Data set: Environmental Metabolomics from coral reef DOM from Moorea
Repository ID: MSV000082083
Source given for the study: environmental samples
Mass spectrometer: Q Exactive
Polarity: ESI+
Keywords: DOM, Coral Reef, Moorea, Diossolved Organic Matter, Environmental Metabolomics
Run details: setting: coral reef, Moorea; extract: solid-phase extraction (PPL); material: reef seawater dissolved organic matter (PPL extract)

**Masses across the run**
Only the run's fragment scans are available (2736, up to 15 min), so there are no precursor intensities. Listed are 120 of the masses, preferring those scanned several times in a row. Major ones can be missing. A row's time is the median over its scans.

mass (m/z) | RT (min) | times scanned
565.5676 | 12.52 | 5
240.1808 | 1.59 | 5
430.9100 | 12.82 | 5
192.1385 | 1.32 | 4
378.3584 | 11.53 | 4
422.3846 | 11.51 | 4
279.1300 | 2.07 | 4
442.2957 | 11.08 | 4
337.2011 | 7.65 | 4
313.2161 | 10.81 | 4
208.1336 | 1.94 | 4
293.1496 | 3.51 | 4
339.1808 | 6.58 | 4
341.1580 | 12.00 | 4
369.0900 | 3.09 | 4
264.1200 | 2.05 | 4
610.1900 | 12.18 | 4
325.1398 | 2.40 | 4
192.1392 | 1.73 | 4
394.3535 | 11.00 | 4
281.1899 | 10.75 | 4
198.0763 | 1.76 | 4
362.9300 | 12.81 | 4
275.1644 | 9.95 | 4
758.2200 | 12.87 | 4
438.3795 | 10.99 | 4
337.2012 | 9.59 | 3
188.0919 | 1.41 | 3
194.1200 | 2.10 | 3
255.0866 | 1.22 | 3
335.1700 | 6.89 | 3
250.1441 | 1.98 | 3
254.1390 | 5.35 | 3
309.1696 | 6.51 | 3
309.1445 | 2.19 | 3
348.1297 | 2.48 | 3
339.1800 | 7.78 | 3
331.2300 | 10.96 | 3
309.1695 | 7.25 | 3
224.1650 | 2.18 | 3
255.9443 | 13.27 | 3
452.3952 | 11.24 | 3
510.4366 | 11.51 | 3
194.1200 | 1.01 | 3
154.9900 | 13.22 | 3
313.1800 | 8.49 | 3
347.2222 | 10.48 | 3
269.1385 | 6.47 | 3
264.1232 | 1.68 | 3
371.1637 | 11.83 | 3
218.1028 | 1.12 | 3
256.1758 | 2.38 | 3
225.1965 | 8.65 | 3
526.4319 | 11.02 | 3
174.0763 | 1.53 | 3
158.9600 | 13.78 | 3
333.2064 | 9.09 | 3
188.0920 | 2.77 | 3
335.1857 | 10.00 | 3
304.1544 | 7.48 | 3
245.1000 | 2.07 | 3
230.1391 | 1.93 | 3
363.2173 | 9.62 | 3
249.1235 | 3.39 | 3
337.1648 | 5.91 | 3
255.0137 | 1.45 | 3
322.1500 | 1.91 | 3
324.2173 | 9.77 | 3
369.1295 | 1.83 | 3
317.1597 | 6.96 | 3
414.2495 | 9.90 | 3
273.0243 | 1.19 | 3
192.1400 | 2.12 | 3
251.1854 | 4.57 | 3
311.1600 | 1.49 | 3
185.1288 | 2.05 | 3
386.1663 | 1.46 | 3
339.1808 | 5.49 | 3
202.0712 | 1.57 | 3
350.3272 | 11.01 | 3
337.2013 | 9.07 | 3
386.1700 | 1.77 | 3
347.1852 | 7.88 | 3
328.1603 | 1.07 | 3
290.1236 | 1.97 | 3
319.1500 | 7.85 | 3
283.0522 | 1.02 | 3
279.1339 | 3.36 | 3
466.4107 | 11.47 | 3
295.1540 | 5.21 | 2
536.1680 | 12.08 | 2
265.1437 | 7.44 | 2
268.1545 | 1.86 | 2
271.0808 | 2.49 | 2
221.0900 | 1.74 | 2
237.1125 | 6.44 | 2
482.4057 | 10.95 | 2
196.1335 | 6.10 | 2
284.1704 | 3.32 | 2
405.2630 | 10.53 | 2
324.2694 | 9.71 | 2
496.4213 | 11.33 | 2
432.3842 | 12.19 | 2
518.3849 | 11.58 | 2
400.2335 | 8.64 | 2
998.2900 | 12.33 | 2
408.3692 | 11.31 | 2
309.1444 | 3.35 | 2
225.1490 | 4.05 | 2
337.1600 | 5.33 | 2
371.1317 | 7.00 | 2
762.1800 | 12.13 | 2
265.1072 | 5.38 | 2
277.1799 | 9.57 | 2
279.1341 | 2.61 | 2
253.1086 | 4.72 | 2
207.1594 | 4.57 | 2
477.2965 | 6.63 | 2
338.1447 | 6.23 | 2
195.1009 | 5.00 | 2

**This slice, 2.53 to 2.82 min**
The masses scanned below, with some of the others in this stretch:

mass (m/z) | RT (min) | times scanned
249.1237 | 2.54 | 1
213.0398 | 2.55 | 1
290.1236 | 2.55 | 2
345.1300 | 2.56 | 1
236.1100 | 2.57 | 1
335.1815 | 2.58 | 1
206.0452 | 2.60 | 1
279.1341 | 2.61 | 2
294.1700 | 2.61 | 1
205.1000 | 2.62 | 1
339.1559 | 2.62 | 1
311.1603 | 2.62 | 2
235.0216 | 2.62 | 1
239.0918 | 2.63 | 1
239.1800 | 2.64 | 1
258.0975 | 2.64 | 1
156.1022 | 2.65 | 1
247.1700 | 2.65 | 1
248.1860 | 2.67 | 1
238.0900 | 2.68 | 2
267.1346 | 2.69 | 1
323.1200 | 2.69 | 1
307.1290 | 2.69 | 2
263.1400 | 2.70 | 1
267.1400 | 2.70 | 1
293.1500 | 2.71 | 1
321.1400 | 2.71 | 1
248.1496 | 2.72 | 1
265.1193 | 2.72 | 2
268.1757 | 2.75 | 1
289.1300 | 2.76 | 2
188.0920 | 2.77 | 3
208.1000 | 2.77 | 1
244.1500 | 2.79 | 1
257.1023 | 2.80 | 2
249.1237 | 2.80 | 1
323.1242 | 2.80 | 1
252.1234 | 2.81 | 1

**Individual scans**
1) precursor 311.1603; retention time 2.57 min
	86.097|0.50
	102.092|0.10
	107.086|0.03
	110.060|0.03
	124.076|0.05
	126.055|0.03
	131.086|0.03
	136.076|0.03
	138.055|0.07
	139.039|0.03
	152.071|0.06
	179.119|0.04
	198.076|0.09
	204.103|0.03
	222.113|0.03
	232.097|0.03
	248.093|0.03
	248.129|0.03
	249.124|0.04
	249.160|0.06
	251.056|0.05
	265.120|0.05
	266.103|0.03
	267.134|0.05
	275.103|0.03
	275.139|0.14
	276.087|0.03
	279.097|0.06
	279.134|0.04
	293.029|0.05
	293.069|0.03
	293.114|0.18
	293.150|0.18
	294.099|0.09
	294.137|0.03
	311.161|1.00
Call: C15H23N2O5+; most likely C15H22N2O5 as [M+H]+. No structure assigned. Estimated probability 0.85.
Peak formulas, by exact mass: 311.161 precursor; 293.150 C15H21N2O4+ loss of H2O; 279.134 C14H19N2O4+ loss of CH4O; 275.139 C15H19N2O3+ loss of 2 H2O; 267.134 C13H19N2O4+ loss of C2H4O; 266.103 C13H16NO5+ loss of C2H7N; 265.120 C13H17N2O4+ loss of C2H6O; 249.160 C14H21N2O2+ loss of CH2O3; 249.124 C13H17N2O3+ loss of C2H6O2; 248.129 C14H18NO3+ loss of CH5NO2; 248.093 C13H14NO4+; 232.097 C13H14NO3+; 222.113 C12H16NO3+ loss of C3H7NO2; 204.103 C12H14NO2+; 198.076 C9H12NO4+; 179.119 C10H15N2O+; 152.071 C8H10NO2+; 139.039 C7H7O3+; 138.055 C7H8NO2+; 136.076 C8H10NO+; 126.055 C6H8NO2+; 124.076 C7H10NO+; 110.060 C6H8NO+; 107.086 C8H11+; 102.092 C5H12NO+; 86.097 C5H12N+

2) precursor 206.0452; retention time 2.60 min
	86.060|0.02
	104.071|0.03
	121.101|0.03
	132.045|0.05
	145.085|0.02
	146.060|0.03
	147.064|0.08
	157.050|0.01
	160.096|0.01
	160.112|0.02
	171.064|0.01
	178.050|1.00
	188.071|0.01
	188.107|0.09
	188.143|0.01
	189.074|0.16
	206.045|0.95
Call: Likely xanthurenic acid, O=C(O)c1cc(O)c2cccc(O)c2n1 (C10H7NO4, [M+H]+). Estimated probability 0.72.
Peak formulas, by exact mass: 206.045 precursor; 178.050 C9H8NO3+ loss of CO; 132.045 C8H6NO+ loss of C2H2O3
Structure candidates for C10H7NO4 [M+H]+, most likely first: xanthurenic acid, O=C(O)c1cc(O)c2cccc(O)c2n1: 72%; something else: 28%

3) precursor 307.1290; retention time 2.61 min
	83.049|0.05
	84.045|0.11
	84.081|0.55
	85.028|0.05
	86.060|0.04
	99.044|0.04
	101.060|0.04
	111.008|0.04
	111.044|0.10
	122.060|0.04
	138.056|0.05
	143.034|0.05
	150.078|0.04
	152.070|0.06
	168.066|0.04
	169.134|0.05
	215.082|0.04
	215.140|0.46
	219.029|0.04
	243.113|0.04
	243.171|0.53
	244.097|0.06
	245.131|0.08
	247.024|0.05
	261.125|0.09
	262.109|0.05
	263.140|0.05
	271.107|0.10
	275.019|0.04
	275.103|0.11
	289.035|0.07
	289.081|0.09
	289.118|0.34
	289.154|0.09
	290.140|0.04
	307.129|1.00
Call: Tentative composition C15H19N2O5+.

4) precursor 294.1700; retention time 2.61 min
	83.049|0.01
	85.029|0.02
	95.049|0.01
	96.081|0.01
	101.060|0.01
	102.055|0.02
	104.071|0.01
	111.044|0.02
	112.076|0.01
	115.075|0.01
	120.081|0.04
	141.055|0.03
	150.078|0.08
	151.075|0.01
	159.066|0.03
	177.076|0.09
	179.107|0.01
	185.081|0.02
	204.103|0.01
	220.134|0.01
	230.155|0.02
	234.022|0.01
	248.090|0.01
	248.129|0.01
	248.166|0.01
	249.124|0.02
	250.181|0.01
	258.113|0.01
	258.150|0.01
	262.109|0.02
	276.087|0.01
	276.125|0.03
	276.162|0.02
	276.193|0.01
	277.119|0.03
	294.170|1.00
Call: Ion formula C16H24NO4+; adduct and structure open. A better scan would help confirm this.

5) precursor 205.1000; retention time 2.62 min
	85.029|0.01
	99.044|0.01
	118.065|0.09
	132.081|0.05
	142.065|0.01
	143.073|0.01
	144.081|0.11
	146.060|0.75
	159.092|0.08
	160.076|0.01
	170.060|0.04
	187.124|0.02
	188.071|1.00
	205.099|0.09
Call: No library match. Formula: undetermined.

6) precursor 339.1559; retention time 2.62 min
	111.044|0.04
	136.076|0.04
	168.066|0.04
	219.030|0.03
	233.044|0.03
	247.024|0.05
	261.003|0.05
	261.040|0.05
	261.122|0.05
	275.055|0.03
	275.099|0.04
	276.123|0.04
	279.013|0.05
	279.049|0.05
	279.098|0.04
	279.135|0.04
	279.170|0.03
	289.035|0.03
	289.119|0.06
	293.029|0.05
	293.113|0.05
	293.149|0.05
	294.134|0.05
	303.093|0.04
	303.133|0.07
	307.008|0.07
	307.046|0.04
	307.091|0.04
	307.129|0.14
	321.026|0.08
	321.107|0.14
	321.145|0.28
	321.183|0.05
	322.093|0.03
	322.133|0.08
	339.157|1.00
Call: Tentative composition C16H23N2O6+.

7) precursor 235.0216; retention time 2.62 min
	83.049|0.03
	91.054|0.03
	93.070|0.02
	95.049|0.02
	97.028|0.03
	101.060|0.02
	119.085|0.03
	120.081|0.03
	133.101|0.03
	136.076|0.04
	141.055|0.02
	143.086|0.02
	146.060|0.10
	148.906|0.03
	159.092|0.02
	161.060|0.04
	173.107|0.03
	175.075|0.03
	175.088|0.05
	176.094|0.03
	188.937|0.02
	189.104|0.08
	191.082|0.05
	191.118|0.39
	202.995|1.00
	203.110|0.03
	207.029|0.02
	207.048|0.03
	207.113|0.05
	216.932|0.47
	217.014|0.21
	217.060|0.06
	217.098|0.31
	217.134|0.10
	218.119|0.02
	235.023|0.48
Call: Ion formula C9H8NaO6+; adduct and structure open. This ion alone may not settle the call.

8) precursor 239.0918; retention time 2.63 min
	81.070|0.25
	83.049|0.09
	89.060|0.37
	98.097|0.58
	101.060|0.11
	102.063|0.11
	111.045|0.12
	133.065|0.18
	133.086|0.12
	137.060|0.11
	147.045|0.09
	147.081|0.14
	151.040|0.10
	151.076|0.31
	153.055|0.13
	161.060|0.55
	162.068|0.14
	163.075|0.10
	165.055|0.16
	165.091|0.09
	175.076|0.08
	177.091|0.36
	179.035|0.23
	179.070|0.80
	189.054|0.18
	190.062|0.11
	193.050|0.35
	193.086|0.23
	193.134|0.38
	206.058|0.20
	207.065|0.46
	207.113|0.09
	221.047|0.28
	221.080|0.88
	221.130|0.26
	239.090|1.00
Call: C12H15O5+; most likely C12H14O5 as [M+H]+. No structure assigned. Estimated probability 0.92.
Peak formulas, by exact mass: 239.090 precursor; 207.065 C11H11O4+ loss of CH4O; 206.058 C11H10O4+•; 193.086 C11H13O3+ loss of CH2O2; 193.050 C10H9O4+ loss of C2H6O; 190.062 C11H10O3+•; 189.054 C11H9O3+; 179.070 C10H11O3+ loss of C2H4O2; 179.035 C9H7O4+ loss of C3H8O; 177.091 C11H13O2+ loss of CH2O3; 175.076 C11H11O2+ loss of CH2O2 + H2O; 165.091 C10H13O2+ loss of C2H2O3; 165.055 C9H9O3+ loss of C3H6O2; 163.075 C10H11O2+ loss of C2H4O3; 162.068 C10H10O2+•; 161.060 C10H9O2+ loss of C2H6O3; 153.055 C8H9O3+ loss of C4H6O2; 151.076 C9H11O2+ loss of C3H4O3; 151.040 C8H7O3+ loss of C4H8O2; 147.081 C10H11O+ loss of C2H4O4; 147.045 C9H7O2+ loss of C3H8O3; 137.060 C8H9O2+; 133.065 C9H9O+; 111.045 C6H7O2+; 101.060 C5H9O2+; 89.060 C4H9O2+; 83.049 C5H7O+; 81.070 C6H9+

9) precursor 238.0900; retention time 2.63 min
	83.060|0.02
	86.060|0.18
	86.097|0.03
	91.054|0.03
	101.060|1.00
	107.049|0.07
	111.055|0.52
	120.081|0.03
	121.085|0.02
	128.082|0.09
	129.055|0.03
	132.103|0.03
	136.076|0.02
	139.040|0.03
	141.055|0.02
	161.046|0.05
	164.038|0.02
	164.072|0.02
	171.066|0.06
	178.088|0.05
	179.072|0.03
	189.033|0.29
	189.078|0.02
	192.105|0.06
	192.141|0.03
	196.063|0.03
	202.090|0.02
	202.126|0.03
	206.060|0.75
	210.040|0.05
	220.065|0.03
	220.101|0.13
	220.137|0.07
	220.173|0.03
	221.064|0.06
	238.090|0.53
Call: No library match. Formula: undetermined. Fragments with one fitting formula: 128.082 C5H10N3O+, 111.055 C5H7N2O+, 107.049 C7H7O+, 101.060 C5H9O2+, 86.060 C4H8NO+.

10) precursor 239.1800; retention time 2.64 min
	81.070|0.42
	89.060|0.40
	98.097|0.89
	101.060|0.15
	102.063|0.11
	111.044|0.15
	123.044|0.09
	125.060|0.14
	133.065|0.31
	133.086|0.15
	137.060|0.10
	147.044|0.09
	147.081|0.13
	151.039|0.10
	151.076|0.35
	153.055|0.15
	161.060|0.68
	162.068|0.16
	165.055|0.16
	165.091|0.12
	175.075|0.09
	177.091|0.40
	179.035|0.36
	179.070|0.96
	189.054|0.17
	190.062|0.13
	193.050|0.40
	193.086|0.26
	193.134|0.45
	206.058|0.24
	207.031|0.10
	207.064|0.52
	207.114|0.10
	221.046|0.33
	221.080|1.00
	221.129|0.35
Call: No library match. Formula: undetermined. Fragments with one fitting formula: 81.070 C6H9+.

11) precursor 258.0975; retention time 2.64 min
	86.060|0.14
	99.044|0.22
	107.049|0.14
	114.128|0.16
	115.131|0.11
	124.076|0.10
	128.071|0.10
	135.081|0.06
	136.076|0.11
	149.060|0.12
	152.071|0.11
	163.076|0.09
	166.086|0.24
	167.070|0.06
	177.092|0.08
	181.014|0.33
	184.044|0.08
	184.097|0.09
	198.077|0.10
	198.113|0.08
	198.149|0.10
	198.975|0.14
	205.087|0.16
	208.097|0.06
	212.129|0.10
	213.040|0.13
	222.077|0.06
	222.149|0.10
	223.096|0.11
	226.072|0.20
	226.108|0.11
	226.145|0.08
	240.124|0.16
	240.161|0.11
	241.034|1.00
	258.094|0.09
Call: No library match. Formula: undetermined. Losses from the precursor: CH4O to 226.072, C2H7N to 213.040, C2H4O2 to 198.077. Fragments with one fitting formula: 152.071 C8H10NO2+, 136.076 C8H10NO+, 128.071 C6H10NO2+, 124.076 C7H10NO+, 107.049 C7H7O+, 99.044 C5H7O2+, 86.060 C4H8NO+.

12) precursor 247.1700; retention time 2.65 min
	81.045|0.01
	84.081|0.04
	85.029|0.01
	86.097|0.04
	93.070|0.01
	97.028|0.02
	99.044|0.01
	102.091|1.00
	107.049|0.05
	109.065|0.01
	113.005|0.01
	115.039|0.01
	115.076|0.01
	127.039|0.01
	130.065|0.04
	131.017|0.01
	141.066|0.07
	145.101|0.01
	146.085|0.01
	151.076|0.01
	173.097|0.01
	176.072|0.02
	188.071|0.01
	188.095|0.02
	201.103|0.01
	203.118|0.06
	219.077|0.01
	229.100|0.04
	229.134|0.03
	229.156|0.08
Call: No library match. Formula: undetermined.

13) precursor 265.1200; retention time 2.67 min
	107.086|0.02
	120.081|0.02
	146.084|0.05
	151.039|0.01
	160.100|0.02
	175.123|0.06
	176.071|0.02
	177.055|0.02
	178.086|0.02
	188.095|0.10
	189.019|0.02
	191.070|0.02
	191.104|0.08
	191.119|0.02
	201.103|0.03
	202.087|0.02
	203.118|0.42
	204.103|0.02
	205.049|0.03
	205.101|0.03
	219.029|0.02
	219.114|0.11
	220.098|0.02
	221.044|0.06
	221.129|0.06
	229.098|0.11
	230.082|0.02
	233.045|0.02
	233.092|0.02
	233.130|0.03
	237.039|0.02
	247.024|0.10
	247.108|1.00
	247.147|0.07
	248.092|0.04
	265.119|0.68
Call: C13H17N2O4+; most likely C13H16N2O4 as [M+H]+. No structure assigned. Estimated probability 0.84.
Peak formulas, by exact mass: 265.119 precursor; 247.108 C13H15N2O3+ loss of H2O; 229.098 C13H13N2O2+ loss of 2 H2O; 221.129 C12H17N2O2+ loss of CO2; 219.114 C12H15N2O2+ loss of CH2O2; 203.118 C12H15N2O+ loss of CH2O3; 188.095 C11H12N2O+•; 175.123 C11H15N2+ loss of C2H2O4

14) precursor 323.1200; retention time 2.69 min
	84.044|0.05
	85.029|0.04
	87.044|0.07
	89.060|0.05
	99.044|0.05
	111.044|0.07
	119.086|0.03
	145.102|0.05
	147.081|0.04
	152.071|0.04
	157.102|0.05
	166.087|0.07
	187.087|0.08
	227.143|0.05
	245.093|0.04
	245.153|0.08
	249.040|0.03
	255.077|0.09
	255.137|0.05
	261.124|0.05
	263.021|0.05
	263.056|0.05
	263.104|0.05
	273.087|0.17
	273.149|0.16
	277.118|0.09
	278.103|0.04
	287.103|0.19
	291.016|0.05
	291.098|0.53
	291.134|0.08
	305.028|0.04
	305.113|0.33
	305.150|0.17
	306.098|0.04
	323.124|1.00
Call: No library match. Formula: undetermined. Fragments with one fitting formula: 166.087 C9H12NO2+, 157.102 C12H13+, 152.071 C8H10NO2+, 119.086 C9H11+, 111.044 C6H7O2+, 99.044 C5H7O2+, 89.060 C4H9O2+, 87.044 C4H7O2+, 85.029 C4H5O2+, 84.044 C4H6NO+.

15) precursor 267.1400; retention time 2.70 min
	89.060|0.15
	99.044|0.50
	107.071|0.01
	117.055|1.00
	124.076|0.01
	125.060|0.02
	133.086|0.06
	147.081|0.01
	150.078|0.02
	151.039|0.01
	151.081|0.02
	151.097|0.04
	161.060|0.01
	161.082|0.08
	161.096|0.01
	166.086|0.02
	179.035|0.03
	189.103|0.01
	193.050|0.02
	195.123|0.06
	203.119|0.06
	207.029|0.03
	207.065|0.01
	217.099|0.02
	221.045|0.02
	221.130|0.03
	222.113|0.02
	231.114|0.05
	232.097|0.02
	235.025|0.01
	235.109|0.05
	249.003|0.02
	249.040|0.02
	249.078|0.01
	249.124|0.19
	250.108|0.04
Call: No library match. Formula: undetermined. Fragments with one fitting formula: 99.044 C5H7O2+, 89.060 C4H9O2+.

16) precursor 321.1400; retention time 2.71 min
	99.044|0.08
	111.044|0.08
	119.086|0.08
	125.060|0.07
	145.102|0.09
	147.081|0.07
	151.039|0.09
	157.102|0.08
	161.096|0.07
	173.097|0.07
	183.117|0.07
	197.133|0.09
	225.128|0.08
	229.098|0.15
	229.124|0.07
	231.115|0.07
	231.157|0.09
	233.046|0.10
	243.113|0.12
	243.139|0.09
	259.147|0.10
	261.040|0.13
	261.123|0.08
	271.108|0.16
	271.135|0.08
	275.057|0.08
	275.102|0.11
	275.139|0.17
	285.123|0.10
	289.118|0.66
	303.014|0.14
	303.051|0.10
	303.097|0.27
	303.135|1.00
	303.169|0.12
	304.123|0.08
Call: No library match. Formula: undetermined. Fragments with one fitting formula: 157.102 C12H13+, 119.086 C9H11+, 111.044 C6H7O2+, 99.044 C5H7O2+.

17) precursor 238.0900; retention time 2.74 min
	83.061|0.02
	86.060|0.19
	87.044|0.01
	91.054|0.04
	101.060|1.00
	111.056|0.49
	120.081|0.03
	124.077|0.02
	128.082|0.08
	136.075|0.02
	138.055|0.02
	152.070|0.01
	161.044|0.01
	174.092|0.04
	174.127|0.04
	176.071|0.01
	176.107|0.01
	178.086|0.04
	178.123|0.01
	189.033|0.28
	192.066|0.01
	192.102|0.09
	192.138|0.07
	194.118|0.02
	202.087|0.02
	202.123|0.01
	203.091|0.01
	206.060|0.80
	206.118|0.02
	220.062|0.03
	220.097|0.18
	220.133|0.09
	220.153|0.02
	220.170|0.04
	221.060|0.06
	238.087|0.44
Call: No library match. Formula: undetermined. Fragments with one fitting formula: 128.082 C5H10N3O+, 111.056 C5H7N2O+, 101.060 C5H9O2+, 86.060 C4H8NO+.

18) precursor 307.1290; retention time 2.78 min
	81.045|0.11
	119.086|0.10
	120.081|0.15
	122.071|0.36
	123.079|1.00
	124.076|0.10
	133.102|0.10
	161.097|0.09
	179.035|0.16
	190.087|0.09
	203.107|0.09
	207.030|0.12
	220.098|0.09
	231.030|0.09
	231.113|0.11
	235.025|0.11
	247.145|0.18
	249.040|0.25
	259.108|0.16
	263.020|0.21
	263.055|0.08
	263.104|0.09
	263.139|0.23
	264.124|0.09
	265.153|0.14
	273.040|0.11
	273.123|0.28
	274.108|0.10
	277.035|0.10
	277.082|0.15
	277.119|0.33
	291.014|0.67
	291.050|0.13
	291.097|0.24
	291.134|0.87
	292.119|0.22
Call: Ion formula C15H19N2O5+; adduct and structure open. A better scan would help confirm this.

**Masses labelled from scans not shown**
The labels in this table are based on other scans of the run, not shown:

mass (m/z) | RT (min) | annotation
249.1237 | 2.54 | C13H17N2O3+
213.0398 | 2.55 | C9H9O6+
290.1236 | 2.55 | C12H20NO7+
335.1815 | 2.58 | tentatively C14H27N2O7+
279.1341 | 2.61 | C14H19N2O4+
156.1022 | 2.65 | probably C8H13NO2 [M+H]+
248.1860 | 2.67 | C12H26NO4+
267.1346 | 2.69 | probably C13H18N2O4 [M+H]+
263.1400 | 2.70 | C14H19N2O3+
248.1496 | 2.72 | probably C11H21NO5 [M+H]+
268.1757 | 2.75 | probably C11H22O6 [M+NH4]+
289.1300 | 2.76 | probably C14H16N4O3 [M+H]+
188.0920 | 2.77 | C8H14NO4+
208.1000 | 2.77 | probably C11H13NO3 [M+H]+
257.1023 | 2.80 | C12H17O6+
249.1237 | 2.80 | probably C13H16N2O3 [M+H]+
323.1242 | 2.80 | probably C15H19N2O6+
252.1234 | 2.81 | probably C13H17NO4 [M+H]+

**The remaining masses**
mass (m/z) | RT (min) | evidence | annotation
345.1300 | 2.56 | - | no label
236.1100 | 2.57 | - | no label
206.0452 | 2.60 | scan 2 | likely xanthurenic acid, C10H7NO4 [M+H]+
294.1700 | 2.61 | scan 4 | probably C16H24NO4+
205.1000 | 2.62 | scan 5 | no label
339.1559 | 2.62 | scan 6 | tentatively C16H23N2O6+
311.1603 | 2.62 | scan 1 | probably C15H22N2O5 [M+H]+
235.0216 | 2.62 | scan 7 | probably C9H8NaO6+
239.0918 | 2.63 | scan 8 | probably C12H14O5 [M+H]+
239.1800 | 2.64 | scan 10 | no label
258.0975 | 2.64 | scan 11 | no label
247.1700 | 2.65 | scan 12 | no label
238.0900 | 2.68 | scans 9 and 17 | no label
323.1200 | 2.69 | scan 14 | no label
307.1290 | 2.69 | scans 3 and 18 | tentatively C15H19N2O5+
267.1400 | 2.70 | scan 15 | no label
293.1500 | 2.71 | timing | probably [M+H-H2O]+ of the molecule that gives 311.1603 (C15H22N2O5)
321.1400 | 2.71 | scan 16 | no label
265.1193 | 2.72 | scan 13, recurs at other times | probably C13H16N2O4 [M+H]+ (perhaps background, or a peak's tail)
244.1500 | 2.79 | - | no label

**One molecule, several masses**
- At 2.62 min, 2 masses probably come from one molecule, C15H22N2O5: 311.1603 [M+H]+ and 293.1500 [M+H-H2O]+.